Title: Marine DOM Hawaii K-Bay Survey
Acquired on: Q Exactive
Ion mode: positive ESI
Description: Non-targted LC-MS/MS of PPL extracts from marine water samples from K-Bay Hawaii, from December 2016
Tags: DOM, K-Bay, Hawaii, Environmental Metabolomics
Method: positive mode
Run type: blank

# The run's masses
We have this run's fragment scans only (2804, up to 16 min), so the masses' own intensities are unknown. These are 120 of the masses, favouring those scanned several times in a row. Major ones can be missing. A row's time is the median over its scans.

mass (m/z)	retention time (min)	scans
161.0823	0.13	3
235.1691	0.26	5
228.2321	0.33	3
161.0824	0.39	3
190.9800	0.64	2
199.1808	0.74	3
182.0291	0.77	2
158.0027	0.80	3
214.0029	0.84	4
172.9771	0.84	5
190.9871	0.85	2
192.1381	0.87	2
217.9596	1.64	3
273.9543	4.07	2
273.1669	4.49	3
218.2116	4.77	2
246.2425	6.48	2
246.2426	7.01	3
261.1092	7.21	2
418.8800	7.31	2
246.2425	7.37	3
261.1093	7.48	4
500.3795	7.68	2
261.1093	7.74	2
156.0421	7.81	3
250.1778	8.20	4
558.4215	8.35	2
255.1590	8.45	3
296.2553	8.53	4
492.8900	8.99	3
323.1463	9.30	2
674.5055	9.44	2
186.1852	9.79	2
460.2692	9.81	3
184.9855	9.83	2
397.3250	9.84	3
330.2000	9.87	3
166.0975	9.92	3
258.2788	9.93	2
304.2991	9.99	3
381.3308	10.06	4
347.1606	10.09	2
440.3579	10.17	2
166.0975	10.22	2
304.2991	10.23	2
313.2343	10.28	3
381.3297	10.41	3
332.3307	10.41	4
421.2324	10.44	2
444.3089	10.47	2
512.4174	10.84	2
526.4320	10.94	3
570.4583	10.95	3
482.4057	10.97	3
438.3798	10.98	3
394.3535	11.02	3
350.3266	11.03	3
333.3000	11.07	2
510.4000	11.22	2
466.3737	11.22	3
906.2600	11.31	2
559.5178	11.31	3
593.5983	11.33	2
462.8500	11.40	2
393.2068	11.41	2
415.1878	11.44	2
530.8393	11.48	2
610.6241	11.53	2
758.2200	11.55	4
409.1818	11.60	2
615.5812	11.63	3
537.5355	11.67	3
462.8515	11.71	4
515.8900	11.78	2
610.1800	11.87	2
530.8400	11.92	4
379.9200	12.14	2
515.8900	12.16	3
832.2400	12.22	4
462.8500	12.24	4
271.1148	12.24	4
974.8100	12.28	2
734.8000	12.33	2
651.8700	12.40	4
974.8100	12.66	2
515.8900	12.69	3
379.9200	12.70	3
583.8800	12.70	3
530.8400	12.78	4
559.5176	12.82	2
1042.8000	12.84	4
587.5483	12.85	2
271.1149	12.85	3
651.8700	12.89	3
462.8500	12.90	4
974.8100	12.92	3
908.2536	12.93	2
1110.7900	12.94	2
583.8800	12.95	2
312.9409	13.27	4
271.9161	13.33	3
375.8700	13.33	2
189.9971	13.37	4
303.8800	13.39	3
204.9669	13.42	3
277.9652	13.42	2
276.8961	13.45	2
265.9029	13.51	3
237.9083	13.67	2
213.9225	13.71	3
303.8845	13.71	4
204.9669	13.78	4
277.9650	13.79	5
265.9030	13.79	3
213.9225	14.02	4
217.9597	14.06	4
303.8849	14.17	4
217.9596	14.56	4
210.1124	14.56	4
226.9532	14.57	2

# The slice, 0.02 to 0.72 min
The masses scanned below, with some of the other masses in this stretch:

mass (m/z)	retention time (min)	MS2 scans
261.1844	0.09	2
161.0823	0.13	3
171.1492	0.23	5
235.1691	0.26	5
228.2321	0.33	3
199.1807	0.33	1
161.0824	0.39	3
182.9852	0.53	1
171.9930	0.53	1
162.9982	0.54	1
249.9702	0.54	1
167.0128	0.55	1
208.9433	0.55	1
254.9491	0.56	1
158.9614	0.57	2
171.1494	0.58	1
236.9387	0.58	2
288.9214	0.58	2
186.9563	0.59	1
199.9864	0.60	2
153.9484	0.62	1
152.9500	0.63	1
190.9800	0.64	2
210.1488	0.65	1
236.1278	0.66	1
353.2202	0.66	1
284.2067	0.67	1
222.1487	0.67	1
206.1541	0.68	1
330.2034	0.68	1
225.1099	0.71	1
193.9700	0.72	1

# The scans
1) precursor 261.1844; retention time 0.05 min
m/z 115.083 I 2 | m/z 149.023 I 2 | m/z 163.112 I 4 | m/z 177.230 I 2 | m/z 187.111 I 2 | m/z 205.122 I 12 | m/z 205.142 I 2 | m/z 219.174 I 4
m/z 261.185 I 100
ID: Ion C17H25O2+, likely [M+H]+ of C17H24O2; structure open.
Fragment ions: m/z 163.112 C11H15O+ (loss of C6H10O); m/z 187.111 C13H15O+ (loss of C4H10O); m/z 205.122 C13H17O2+ (loss of C4H8); m/z 219.174 C15H23O+ (loss of C2H2O); m/z 261.185 C17H25O2+ precursor

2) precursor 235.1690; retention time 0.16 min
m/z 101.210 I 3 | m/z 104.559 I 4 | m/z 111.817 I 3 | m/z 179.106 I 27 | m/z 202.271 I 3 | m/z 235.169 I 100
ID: Likely 3,5-Ditert-butyl-4-hydroxybenzaldehyde, CC(C)(C)c1cc(C=O)cc(C(C)(C)C)c1O (C15H22O2, [M+H]+). A better scan would help confirm this.
Candidates for C15H22O2 [M+H]+, with the chance of each: 3,5-Ditert-butyl-4-hydroxybenzaldehyde, CC(C)(C)c1cc(C=O)cc(C(C)(C)C)c1O, p=85%; 3,5-Di-tert-butylsalicylaldehyde, CC(C)(C)c1cc(C=O)c(O)c(C(C)(C)C)c1, p=4%; none of these, p=11%
Fragment ions: m/z 179.106 C11H15O2+ from *c1cc(C=O)cc(C(C)(C)C)c1O; m/z 235.169 C15H23O2+ precursor

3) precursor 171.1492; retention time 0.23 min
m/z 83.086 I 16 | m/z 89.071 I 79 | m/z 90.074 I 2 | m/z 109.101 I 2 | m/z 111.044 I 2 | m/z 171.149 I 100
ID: Ion C9H19N2O+, likely [M+H]+ of C9H18N2O; structure open.
Candidates for C9H18N2O [M+H]+, with the chance of each: 3-Cyclohexyl-1,1-dimethylurea, CN(C)C(=O)NC1CCCCC1, p=25%; 1-Cyclohexyl-3-ethylurea, CCNC(=O)NC1CCCCC1, p=5%; none of these, p=70%
Fragment ions: m/z 83.086 C6H11+ (loss of C3H8N2O); m/z 89.071 C3H9N2O+ (loss of C6H10); m/z 171.149 C9H19N2O+ precursor

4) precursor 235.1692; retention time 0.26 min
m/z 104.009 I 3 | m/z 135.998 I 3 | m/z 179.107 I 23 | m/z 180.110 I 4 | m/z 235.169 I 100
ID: Ion C15H23O2+, likely [M+H]+ of C15H22O2; structure open.
Fragment ions: m/z 179.107 C11H15O2+ (loss of C4H8); m/z 235.169 C15H23O2+ precursor

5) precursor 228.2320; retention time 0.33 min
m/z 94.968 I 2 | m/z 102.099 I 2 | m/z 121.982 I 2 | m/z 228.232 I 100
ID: Tentative composition C14H30NO+.

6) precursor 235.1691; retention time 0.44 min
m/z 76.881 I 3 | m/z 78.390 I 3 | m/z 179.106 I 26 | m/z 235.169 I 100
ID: Ion C15H23O2+, likely [M+H]+ of C15H22O2; structure open. A better scan would help confirm this.
Fragment ions: m/z 179.106 C11H15O2+ (loss of C4H8); m/z 235.169 C15H23O2+ precursor

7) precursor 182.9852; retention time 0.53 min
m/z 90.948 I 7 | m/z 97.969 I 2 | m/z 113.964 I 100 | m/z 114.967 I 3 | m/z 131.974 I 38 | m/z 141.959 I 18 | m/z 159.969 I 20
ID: Likely inorganic or metal-containing ion.

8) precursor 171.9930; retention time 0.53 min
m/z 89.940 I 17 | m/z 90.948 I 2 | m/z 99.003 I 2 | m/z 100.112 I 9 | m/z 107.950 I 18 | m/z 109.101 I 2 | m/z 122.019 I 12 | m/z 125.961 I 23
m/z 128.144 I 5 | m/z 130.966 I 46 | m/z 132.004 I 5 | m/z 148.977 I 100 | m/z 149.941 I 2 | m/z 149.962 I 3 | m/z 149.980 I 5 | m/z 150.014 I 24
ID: Likely inorganic or metal-containing ion.

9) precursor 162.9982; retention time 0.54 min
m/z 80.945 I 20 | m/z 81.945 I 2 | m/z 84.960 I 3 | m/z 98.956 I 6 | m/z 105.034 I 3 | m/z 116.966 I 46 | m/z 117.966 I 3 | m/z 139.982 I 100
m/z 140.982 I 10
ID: Likely inorganic or metal-containing ion.

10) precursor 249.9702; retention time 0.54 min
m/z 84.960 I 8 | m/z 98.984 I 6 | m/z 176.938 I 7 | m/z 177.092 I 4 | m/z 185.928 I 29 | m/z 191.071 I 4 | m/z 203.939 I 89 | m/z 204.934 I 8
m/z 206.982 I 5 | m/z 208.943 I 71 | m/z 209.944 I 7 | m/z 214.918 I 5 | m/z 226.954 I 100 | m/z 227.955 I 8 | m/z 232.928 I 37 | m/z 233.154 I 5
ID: Likely inorganic or metal-containing ion.

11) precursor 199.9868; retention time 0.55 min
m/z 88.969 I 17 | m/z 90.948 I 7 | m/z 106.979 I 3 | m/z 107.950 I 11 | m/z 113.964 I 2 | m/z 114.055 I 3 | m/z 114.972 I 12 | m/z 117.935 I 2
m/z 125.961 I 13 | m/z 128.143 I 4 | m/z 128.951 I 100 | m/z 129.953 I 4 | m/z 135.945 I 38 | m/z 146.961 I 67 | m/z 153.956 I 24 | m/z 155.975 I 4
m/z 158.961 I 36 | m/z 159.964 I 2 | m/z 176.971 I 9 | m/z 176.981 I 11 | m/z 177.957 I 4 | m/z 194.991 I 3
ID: Likely inorganic or metal-containing ion.

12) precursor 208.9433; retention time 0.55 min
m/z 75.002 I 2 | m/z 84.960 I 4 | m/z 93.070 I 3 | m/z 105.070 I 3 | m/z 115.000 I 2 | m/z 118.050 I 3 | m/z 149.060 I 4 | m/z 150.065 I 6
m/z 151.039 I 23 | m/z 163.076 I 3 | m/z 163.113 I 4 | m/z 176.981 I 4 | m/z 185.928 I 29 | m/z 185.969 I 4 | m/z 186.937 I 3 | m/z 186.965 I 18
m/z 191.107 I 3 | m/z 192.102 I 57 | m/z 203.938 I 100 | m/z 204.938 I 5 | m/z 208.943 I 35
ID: Likely inorganic or metal-containing ion.

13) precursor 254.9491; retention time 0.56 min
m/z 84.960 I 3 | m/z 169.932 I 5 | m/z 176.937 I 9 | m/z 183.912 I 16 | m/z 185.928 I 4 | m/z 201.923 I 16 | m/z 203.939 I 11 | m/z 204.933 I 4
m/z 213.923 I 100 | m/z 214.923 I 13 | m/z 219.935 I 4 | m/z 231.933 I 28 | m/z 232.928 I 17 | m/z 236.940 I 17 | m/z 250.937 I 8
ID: Likely inorganic or metal-containing ion.

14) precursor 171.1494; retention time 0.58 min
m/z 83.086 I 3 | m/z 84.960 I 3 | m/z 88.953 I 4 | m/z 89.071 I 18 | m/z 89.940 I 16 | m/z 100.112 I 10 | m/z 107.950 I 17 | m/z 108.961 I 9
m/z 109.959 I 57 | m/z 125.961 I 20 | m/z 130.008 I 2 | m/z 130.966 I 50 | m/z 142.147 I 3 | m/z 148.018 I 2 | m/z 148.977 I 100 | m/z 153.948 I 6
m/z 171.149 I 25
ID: Tentative composition C9H19N2O+. A better scan would help confirm this. Much of the strong signal is not assigned to this ion.

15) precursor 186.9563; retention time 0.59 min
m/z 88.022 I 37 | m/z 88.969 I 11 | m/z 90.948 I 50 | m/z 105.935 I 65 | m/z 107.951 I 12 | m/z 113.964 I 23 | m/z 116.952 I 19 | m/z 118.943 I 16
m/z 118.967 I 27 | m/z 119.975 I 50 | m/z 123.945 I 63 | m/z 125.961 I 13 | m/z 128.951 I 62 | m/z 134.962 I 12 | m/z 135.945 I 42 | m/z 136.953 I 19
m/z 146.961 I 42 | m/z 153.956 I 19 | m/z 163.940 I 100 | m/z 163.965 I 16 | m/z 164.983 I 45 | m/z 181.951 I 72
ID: Likely inorganic or metal-containing ion.

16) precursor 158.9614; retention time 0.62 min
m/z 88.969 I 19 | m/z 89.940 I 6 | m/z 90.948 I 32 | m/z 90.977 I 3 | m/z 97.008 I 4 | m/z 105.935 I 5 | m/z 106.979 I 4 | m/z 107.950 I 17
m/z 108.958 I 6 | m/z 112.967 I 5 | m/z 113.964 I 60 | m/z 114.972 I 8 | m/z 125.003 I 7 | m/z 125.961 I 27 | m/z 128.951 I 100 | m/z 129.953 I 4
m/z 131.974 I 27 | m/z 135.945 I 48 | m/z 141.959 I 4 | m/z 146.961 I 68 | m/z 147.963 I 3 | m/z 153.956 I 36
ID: Likely salt cluster ion.

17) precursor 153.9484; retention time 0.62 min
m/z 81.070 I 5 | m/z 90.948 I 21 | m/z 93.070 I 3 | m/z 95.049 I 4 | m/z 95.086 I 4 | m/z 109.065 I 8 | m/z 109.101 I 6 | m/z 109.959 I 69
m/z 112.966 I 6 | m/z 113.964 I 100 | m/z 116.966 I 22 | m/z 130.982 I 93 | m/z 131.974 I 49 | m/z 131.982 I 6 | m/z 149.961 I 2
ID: Likely inorganic or metal-containing ion.

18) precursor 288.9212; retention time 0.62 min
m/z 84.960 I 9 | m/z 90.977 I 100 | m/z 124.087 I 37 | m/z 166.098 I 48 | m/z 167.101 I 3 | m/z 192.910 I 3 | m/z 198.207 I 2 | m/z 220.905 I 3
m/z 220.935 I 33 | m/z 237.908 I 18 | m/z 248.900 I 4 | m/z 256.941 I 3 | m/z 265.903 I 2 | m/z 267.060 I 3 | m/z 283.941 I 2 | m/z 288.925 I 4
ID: Likely inorganic or metal-containing ion.

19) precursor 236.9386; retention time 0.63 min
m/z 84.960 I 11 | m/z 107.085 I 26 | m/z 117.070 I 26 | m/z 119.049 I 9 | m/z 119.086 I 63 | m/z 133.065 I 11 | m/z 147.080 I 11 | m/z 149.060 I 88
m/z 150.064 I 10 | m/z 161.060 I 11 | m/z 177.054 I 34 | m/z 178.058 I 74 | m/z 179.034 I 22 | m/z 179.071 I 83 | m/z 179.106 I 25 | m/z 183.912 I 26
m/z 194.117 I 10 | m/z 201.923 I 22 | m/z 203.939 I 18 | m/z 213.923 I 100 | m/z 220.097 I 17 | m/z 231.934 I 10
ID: Likely inorganic or metal-containing ion. A better scan would help confirm this.

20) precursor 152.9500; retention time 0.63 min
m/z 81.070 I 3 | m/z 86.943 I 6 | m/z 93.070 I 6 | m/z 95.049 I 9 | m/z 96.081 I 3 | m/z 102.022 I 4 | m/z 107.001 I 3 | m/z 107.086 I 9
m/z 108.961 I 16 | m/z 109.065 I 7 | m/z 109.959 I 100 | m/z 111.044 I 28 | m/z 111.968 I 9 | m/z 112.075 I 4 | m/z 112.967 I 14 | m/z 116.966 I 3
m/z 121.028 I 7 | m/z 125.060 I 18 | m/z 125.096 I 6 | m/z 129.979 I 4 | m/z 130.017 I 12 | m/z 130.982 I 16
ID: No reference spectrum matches. Formula: undetermined. Losses from the precursor: CO2 to 108.961.

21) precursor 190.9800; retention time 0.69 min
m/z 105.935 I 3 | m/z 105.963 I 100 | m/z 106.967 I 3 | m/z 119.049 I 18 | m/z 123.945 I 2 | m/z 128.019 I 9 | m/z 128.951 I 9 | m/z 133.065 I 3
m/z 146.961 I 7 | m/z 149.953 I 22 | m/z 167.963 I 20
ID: Likely inorganic or metal-containing ion.

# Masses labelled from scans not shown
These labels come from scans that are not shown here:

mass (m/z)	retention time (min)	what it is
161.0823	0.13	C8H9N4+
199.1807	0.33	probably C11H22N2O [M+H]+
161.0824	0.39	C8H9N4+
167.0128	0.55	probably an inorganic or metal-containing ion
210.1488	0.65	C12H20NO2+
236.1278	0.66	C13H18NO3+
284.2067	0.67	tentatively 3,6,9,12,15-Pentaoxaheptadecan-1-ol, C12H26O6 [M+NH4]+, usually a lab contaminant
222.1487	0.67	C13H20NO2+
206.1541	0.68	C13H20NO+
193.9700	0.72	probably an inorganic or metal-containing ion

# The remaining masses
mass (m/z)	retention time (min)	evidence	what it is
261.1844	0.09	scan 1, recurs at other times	probably C17H24O2 [M+H]+ (perhaps background, or a peak's tail)
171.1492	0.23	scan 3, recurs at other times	probably C9H18N2O [M+H]+ (perhaps background, or a peak's tail)
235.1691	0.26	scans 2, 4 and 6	likely 3,5-Ditert-butyl-4-hydroxybenzaldehyde, C15H22O2 [M+H]+, usually a lab contaminant
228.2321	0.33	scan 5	tentatively C14H30NO+
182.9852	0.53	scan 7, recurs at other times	probably an inorganic or metal-containing ion (perhaps background, or a peak's tail)
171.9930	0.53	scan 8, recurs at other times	probably an inorganic or metal-containing ion (perhaps background, or a peak's tail)
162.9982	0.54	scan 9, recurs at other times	probably an inorganic or metal-containing ion (perhaps background, or a peak's tail)
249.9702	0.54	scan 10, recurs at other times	probably an inorganic or metal-containing ion (perhaps background, or a peak's tail)
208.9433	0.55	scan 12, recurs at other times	probably an inorganic or metal-containing ion (perhaps background, or a peak's tail)
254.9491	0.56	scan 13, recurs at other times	probably an inorganic or metal-containing ion (perhaps background, or a peak's tail)
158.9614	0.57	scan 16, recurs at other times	probably a salt cluster ion (perhaps background, or a peak's tail)
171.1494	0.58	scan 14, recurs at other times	tentatively C9H19N2O+ (the spectrum may be mixed) (perhaps background, or a peak's tail)
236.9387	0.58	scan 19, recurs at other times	probably an inorganic or metal-containing ion (perhaps background, or a peak's tail)
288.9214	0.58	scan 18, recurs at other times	probably an inorganic or metal-containing ion (perhaps background, or a peak's tail)
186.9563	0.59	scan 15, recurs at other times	probably an inorganic or metal-containing ion (perhaps background, or a peak's tail)
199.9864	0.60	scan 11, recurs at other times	probably an inorganic or metal-containing ion (perhaps background, or a peak's tail)
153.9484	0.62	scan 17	probably an inorganic or metal-containing ion
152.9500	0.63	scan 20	unassigned
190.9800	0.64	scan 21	probably an inorganic or metal-containing ion
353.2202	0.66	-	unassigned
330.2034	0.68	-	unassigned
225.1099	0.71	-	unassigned